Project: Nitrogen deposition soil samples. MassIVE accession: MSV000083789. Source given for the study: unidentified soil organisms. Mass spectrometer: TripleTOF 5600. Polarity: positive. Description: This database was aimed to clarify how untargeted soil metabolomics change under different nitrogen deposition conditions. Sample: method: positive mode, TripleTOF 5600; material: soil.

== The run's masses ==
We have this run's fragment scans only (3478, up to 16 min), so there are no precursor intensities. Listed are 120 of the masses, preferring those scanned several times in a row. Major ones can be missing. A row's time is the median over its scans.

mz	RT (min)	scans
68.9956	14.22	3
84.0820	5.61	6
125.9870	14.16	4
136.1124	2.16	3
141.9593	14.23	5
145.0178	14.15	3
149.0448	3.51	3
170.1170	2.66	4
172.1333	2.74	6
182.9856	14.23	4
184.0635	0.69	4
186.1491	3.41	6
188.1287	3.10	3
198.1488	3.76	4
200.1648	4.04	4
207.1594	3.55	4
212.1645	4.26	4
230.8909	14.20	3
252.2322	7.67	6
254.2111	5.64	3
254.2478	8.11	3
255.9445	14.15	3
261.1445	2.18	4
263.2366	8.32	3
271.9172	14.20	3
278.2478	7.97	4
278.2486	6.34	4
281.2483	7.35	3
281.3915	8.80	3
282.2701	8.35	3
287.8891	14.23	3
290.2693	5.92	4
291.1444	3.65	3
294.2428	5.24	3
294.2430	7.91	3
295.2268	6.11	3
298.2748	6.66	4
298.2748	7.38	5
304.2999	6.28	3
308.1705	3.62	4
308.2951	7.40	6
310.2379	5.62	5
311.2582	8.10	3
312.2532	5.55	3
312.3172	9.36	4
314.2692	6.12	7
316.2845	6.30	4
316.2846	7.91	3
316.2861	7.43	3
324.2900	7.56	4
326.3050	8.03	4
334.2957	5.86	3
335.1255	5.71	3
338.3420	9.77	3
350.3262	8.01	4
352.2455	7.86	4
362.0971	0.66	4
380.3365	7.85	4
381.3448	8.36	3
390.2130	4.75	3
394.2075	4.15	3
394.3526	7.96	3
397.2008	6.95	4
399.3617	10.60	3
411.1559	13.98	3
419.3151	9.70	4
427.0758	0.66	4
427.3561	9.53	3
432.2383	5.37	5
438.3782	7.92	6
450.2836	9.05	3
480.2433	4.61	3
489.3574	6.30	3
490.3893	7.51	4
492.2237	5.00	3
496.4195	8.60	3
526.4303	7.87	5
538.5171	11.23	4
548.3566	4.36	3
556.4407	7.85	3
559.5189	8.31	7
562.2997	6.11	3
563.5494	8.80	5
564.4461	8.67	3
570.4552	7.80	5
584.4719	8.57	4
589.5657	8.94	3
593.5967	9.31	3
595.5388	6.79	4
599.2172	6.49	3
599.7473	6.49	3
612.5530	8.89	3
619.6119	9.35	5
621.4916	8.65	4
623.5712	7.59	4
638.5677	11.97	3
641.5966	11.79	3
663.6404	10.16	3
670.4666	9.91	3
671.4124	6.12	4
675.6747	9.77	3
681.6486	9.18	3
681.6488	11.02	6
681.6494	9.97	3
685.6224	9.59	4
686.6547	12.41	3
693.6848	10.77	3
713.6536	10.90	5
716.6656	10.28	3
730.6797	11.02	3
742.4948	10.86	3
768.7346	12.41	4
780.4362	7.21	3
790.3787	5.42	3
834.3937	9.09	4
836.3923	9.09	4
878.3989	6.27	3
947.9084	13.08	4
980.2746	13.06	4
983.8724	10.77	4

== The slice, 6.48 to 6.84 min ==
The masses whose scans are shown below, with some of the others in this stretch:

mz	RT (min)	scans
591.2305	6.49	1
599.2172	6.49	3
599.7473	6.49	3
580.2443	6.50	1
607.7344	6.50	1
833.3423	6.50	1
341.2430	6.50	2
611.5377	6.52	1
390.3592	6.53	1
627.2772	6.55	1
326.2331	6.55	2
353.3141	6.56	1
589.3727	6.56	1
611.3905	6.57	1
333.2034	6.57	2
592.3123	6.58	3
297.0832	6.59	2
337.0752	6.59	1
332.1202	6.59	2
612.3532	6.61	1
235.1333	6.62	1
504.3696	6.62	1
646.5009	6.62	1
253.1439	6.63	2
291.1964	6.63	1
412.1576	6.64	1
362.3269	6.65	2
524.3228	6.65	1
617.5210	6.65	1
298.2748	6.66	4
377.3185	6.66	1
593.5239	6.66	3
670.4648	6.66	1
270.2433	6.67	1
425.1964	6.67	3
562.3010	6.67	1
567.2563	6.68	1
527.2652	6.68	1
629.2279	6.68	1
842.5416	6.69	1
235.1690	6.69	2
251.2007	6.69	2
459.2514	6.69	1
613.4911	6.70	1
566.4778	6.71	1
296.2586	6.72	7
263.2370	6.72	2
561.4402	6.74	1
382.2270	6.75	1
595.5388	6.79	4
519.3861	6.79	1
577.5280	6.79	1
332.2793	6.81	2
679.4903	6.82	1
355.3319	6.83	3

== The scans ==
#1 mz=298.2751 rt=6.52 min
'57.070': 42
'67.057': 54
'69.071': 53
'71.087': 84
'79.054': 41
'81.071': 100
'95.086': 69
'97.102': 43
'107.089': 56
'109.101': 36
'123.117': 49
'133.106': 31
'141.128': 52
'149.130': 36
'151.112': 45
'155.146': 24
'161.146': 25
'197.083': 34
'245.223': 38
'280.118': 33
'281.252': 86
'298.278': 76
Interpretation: The ion is C18H36NO2+.
Fragment ions: 298.278 precursor; 151.112 C10H15O+; 141.128 C9H17O+; 123.117 C9H15+; 109.101 C8H13+; 97.102 C7H13+; 95.086 C7H11+; 81.071 C6H9+; 79.054 C6H7+; 71.087 C5H11+; 69.071 C5H9+; 57.070 C4H9+

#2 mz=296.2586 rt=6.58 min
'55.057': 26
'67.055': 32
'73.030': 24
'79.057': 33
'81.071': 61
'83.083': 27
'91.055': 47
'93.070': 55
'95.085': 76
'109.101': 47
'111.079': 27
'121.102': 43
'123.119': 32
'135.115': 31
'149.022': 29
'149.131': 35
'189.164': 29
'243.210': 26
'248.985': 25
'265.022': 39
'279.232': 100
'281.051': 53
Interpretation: The ion is C18H34NO2+.
Fragment ions: 279.232 C18H31O2+ loss of NH3; 243.210 C18H27+ loss of 2 H2O + NH3; 121.102 C9H13+; 111.079 C7H11O+; 109.101 C8H13+; 95.085 C7H11+; 93.070 C7H9+; 91.055 C7H7+; 81.071 C6H9+; 67.055 C5H7+

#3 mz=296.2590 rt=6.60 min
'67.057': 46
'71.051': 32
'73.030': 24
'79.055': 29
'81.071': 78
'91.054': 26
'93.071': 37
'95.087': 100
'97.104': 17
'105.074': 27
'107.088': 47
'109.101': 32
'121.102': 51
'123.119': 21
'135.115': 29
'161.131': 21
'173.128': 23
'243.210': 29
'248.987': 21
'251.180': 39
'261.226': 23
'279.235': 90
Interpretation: The ion is C18H34NO2+.

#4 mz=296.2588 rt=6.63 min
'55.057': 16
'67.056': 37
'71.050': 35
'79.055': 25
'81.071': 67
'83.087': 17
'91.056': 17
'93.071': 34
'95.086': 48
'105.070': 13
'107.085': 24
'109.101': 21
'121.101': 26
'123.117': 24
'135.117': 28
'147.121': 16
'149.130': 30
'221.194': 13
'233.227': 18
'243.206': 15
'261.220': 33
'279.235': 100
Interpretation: The ion is C18H34NO2+.
Fragment ions: 279.235 C18H31O2+ loss of NH3; 261.220 C18H29O+ loss of H2O + NH3; 233.227 C17H29+ loss of CH5NO2; 135.117 C10H15+; 123.117 C9H15+; 121.101 C9H13+; 109.101 C8H13+; 107.085 C8H11+; 105.070 C8H9+; 95.086 C7H11+; 93.071 C7H9+; 91.056 C7H7+; 81.071 C6H9+; 79.055 C6H7+; 71.050 C4H7O+; 67.056 C5H7+

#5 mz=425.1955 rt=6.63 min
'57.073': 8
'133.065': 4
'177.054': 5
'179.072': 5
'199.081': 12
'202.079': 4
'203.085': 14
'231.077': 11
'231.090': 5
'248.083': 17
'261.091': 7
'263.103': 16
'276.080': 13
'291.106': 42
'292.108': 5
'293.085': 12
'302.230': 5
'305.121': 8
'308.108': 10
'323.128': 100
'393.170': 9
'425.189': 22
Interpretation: The ion is C25H29O6+.
Fragment ions: 393.170 C24H25O5+ loss of CH4O; 323.128 C20H19O4+; 261.091 C18H13O2+; 203.085 C16H11+; 179.072 C10H11O3+; 177.054 C10H9O3+

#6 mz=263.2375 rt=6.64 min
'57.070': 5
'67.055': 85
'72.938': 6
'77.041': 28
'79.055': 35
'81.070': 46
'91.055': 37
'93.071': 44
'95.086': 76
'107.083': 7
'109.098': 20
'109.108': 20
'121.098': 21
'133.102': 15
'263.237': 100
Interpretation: The ion is C18H31O+. This scan alone may not settle the call.
Fragment ions: 263.237 precursor; 133.102 C10H13+; 95.086 C7H11+; 93.071 C7H9+; 91.055 C7H7+; 81.070 C6H9+; 79.055 C6H7+; 67.055 C5H7+; 57.070 C4H9+

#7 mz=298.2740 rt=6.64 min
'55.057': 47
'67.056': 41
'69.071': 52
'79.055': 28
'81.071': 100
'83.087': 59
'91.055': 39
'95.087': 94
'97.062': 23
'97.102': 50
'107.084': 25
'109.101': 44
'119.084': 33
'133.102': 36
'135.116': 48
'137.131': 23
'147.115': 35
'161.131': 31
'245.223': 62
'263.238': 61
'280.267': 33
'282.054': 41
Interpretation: C18H36NO2+; most likely C18H35NO2 as [M+H]+. No structure assigned.
Fragment ions: 263.238 C18H31O+ loss of H2O + NH3; 161.131 C12H17+; 135.116 C10H15+; 133.102 C10H13+; 119.084 C9H11+; 109.101 C8H13+; 107.084 C8H11+; 97.102 C7H13+; 95.087 C7H11+; 91.055 C7H7+; 83.087 C6H11+; 81.071 C6H9+; 79.055 C6H7+; 69.071 C5H9+; 67.056 C5H7+

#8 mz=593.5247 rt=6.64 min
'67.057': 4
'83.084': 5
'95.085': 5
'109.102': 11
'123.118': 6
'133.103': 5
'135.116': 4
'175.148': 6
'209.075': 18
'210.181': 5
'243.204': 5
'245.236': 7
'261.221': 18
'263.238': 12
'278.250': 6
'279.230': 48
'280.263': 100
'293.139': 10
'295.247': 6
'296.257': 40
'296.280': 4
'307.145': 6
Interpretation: By mass alone: 123.118 C9H15+, 109.102 C8H13+. No formula scored well. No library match.

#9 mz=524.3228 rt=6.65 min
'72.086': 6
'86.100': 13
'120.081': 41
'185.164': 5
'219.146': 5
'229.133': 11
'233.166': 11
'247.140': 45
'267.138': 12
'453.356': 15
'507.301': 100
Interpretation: Best ion formula, uncertain: C29H42N5O4+.
Fragment ions: 507.301 C29H39N4O4+ loss of NH3; 267.138 C18H19O2+; 247.140 C9H19N4O4+; 233.166 C14H21N2O+; 229.133 C14H17N2O+; 219.146 C8H19N4O3+; 185.164 C10H21N2O+; 120.081 C8H10N+
Possible structures for C29H38N4O4 [M+NH4]+ (probability): Mucronine A, CCC(C)C1NC(=O)C(N(C)C)Cc2cc(ccc2OC)C=CNC(=O)C(Cc2ccccc2)NC1=O: 0.46; something else: 0.54

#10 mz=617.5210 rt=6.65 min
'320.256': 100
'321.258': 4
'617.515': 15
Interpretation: Comes out with scan 7, and together they fit one molecule, C18H35NO2, as [M+H]+ there and [2M+Na]+ here. The ion is then C36H70N2NaO4+.

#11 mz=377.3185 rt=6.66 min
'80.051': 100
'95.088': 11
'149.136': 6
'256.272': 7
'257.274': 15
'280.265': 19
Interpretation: The ion is C23H41N2O2+.
Fragment ions: 280.265 C18H34NO+ loss of C5H7NO; 80.051 C5H6N+

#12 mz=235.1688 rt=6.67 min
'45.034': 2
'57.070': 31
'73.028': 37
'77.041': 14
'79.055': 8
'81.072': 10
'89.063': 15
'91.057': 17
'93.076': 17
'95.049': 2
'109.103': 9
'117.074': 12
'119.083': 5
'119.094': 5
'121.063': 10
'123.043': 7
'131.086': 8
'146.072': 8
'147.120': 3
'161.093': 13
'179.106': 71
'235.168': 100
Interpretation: The ion is C15H23O2+.
Fragment ions: 235.168 precursor; 179.106 C11H15O2+ loss of C4H8; 131.086 C10H11+; 123.043 C7H7O2+; 109.103 C8H13+; 81.072 C6H9+; 79.055 C6H7+; 73.028 C3H5O2+; 57.070 C4H9+
Possible structures for C15H22O2 [M+H]+ (probability): 3,5-Di-tert-butylsalicylaldehyde, CC(C)(C)c1cc(C=O)c(O)c(C(C)(C)C)c1: 0.11; something else: 0.89

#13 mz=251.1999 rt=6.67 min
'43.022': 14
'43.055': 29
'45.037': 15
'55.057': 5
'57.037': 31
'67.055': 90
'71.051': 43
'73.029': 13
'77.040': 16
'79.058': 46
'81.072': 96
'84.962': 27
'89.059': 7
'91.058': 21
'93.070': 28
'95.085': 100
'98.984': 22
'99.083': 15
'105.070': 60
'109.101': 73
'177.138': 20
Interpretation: C16H27O2+; most likely C16H26O2 as [M+H]+. No structure assigned.
Fragment ions: 109.101 C8H13+; 105.070 C8H9+; 95.085 C7H11+; 93.070 C7H9+; 77.040 C6H5+; 73.029 C3H5O2+; 71.051 C4H7O+; 67.055 C5H7+; 43.055 C3H7+

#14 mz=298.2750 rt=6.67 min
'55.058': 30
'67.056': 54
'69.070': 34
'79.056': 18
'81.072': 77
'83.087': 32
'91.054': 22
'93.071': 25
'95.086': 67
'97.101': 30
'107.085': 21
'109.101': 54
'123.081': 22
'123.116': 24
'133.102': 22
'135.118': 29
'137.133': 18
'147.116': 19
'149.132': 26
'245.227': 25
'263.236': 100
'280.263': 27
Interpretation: Level 3: related to FA 18:2, with +H3N (+17.0265 Da). That gives C18H36NO2+. Treat the relationship as a lead only.
Fragment ions: 280.263 C18H34NO+ loss of H2O; 263.236 C18H31O+ loss of H2O + NH3; 245.227 C18H29+ loss of 2 H2O + NH3; 149.132 C11H17+; 147.116 C11H15+; 137.133 C10H17+; 135.118 C10H15+; 133.102 C10H13+; 123.116 C9H15+; 123.081 C8H11O+; 109.101 C8H13+; 107.085 C8H11+; 97.101 C7H13+; 95.086 C7H11+; 93.071 C7H9+; 91.054 C7H7+; 83.087 C6H11+; 81.072 C6H9+; 69.070 C5H9+; 67.056 C5H7+

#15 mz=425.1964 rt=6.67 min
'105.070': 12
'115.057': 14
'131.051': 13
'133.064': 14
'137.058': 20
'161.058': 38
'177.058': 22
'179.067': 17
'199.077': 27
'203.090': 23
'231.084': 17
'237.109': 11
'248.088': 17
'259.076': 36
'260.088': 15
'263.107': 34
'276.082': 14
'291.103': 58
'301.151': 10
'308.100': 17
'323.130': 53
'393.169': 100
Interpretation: C25H29O6+; most likely C25H28O6 as [M+H]+. No structure assigned.
Fragment ions: 393.169 C24H25O5+ loss of CH4O; 323.130 C20H19O4+; 291.103 C19H15O3+; 263.107 C18H15O2+; 203.090 C9H15O5+; 199.077 C13H11O2+; 161.058 C10H9O2+; 137.058 C8H9O2+; 133.064 C9H9O+; 105.070 C8H9+

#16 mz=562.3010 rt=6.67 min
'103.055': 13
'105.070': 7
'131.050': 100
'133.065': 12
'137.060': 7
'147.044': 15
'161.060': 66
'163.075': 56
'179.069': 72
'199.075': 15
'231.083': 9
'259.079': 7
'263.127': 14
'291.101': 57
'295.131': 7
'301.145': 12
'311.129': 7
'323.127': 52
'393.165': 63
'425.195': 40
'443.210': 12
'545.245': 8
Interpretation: Tentatively COc1cc(C(O)C(COC(=O)CC(C)C)Oc2ccc(C=CCOC(=O)CC(C)C)cc2OC)ccc1O or a related isomer (C30H40O9, [M+NH4]+).
Fragment ions: 311.129 C19H19O4+; 301.145 C18H21O4+; 295.131 C19H19O3+; 291.101 C19H15O3+; 263.127 C15H19O4+; 259.079 C11H15O7+; 231.083 C17H11O+; 199.075 C13H11O2+; 179.069 C10H11O3+; 163.075 C10H11O2+; 161.060 C10H9O2+; 147.044 C9H7O2+; 137.060 C8H9O2+; 133.065 C9H9O+; 131.050 C9H7O+; 105.070 C8H9+; 103.055 C8H7+
Possible structures for C30H40O9 [M+NH4]+ (probability): COc1cc(C(O)C(COC(=O)CC(C)C)Oc2ccc(C=CCOC(=O)CC(C)C)cc2OC)ccc1O: 0.41; something else: 0.59

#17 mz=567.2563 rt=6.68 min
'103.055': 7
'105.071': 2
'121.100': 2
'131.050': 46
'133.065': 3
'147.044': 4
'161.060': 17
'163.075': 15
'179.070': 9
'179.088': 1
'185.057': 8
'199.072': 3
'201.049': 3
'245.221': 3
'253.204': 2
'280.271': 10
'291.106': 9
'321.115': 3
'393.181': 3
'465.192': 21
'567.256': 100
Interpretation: Appears at about the same time as scan 16, and the two masses fit one molecule, C30H40O9, as [M+NH4]+ there and [M+Na]+ here. [M+Na]+ of C30H40O9; best candidate, uncertain: COc1cc(C(O)C(COC(=O)CC(C)C)Oc2ccc(C=CCOC(=O)CC(C)C)cc2OC)ccc1O.
Fragment ions: 567.256 precursor; 393.181 C28H25O2+; 199.072 C11H12NaO2+; 185.057 C10H10NaO2+; 179.070 C10H11O3+; 163.075 C10H11O2+; 161.060 C10H9O2+; 147.044 C9H7O2+; 133.065 C9H9O+; 131.050 C9H7O+; 105.071 C8H9+; 103.055 C8H7+
Possible structures for C30H40O9 [M+Na]+ (probability): COc1cc(C(O)C(COC(=O)CC(C)C)Oc2ccc(C=CCOC(=O)CC(C)C)cc2OC)ccc1O: 0.62; something else: 0.38

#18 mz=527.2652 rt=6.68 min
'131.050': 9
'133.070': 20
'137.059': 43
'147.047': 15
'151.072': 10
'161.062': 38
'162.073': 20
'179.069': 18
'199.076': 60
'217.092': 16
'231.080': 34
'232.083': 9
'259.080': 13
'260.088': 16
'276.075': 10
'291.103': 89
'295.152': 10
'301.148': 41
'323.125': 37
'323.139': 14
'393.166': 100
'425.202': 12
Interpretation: Appears at about the same time as scan 16, and the two masses fit one molecule, C30H40O9, as [M+NH4]+ there and [M+H-H2O]+ here. So this ion is probably C30H39O8+.
Fragment ions: 393.166 C24H25O5+; 323.125 C20H19O4+; 295.152 C16H23O5+; 291.103 C19H15O3+; 259.080 C11H15O7+; 231.080 C17H11O+; 199.076 C13H11O2+; 179.069 C10H11O3+; 137.059 C8H9O2+; 131.050 C9H7O+
Possible structures for C30H38O8 [M+H]+ (probability): COc1cc(C2Oc3c(OC)cc(C=CCOC(=O)CC(C)C)cc3C2COC(=O)CC(C)C)ccc1O: 0.43; something else: 0.57

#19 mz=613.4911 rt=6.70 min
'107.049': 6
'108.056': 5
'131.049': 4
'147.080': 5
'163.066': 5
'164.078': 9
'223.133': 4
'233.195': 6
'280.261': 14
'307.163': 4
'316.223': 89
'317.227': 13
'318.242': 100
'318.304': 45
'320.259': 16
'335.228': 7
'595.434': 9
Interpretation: Best ion formula, uncertain: C36H66N2NaO4+.
Fragment ions: 335.228 C17H32N2NaO3+; 316.223 C18H31NNaO2+; 147.080 C10H11O+; 131.049 C9H7O+; 107.049 C7H7O+

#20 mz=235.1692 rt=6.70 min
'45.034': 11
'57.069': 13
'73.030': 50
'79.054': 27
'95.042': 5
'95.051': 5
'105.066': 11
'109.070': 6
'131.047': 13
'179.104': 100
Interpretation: By mass alone: 73.030 C3H5O2+, 57.069 C4H9+, 45.034 C2H5O+. No formula scored well. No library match.

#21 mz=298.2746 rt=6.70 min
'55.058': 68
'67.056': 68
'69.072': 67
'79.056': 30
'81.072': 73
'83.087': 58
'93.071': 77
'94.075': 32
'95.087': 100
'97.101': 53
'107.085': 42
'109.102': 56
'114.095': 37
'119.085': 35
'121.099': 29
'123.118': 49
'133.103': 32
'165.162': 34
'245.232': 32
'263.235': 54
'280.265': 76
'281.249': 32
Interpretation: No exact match. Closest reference: FA 18:2 ([M+H]+ 281.2475), shifted by +17.0265 (+H3N). That gives C18H36NO2+. Treat the relationship as a lead only.
Fragment ions: 280.265 C18H34NO+ loss of H2O; 263.235 C18H31O+ loss of H2O + NH3; 165.162 C12H21+; 133.103 C10H13+; 123.118 C9H15+; 119.085 C9H11+; 109.102 C8H13+; 107.085 C8H11+; 97.101 C7H13+; 95.087 C7H11+; 93.071 C7H9+; 83.087 C6H11+; 81.072 C6H9+; 69.072 C5H9+; 67.056 C5H7+

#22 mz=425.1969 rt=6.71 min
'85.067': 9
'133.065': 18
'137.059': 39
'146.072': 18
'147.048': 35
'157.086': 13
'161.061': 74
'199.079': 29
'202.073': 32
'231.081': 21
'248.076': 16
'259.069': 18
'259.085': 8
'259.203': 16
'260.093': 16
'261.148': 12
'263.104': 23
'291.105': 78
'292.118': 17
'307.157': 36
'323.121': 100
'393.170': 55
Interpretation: The ion is C25H29O6+. This scan alone may not settle the call.

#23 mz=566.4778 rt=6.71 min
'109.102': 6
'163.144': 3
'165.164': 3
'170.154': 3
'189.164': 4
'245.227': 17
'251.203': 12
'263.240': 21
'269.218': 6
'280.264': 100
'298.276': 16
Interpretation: Best ion formula, uncertain: C34H64NO5+.
Fragment ions: 298.276 C18H36NO2+; 280.264 C18H34NO+; 263.240 C18H31O+; 251.203 C16H27O2+; 245.227 C18H29+; 109.102 C8H13+

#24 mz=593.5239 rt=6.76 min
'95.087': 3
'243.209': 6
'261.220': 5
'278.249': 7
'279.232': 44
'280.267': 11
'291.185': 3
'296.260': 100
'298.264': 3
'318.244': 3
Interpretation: Candidate ion formulas, none certain: C36H69N2O4+ 0.21. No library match.

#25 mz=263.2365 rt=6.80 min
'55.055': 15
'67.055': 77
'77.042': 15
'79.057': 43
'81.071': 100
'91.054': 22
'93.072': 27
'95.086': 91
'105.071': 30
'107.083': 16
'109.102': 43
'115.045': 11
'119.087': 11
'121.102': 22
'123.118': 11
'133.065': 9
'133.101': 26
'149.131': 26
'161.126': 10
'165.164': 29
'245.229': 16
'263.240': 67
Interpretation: Candidate ion formulas, none certain: C18H31O+ 0.90. If C18H31O+: fragments: 165.164 C12H21+, 133.101 C10H13+, 123.118 C9H15+, 121.102 C9H13+, 119.087 C9H11+, 109.102 C8H13+, 105.071 C8H9+, 95.086 C7H11+, 91.054 C7H7+, 81.071 C6H9+, 67.055 C5H7+, 55.055 C4H7+. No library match.

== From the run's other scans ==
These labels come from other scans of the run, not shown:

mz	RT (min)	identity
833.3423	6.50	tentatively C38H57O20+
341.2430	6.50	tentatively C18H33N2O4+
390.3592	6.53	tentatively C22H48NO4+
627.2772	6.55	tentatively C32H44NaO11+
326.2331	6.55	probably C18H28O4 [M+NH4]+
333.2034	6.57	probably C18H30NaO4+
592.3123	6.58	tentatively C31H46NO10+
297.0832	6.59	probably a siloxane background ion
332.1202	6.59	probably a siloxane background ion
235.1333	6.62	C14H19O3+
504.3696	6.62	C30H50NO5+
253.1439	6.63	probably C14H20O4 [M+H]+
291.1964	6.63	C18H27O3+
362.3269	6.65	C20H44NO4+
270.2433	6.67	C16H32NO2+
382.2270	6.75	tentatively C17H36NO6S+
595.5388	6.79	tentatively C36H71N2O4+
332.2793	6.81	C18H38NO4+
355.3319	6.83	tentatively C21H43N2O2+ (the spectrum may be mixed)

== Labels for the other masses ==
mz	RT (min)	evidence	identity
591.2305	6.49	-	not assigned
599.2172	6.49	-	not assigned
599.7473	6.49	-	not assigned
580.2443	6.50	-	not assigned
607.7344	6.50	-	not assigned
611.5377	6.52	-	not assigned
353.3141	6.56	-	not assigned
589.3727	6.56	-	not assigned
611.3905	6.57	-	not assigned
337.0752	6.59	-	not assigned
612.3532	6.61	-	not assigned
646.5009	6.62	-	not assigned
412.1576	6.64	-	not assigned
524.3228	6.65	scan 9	tentatively C29H42N5O4+
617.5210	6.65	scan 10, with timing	probably [2M+Na]+ of the molecule that gives 298.2748 (C18H35NO2)
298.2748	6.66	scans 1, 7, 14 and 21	probably C18H35NO2 [M+H]+
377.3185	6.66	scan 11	C23H41N2O2+
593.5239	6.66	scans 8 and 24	not assigned
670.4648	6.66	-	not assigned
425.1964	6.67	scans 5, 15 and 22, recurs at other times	probably C25H28O6 [M+H]+ (perhaps background, or a peak's tail)
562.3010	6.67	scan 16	tentatively COc1cc(C(O)C(COC(=O)CC(C)C)Oc2ccc(C=CCOC(=O)CC(C)C)cc2OC)ccc1O or an isomer, C30H40O9 [M+NH4]+
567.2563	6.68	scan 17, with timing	probably [M+Na]+ of the molecule that gives 562.3010 (C30H40O9)
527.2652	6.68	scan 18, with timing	probably [M+H-H2O]+ of the molecule that gives 562.3010 (C30H40O9)
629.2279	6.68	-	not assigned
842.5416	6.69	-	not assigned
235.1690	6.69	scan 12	C15H23O2+
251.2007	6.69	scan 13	probably C16H26O2 [M+H]+
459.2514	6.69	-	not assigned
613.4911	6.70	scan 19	tentatively C36H66N2NaO4+
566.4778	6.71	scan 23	tentatively C34H64NO5+
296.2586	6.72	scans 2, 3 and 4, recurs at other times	C18H34NO2+ (perhaps background, or a peak's tail)
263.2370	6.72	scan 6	probably C18H31O+
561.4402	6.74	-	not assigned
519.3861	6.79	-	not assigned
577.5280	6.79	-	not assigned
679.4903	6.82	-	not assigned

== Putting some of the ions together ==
- At 6.66 min, 2 masses probably come from one molecule, C18H35NO2: 298.2748 [M+H]+ and 617.5210 [2M+Na]+.
- At 6.67 min, 3 masses probably come from one molecule, tentatively COc1cc(C(O)C(COC(=O)CC(C)C)Oc2ccc(C=CCOC(=O)CC(C)C)cc2OC)ccc1O or an isomer (C30H40O9): 562.3010 [M+NH4]+, 567.2563 [M+Na]+ and 527.2652 [M+H-H2O]+.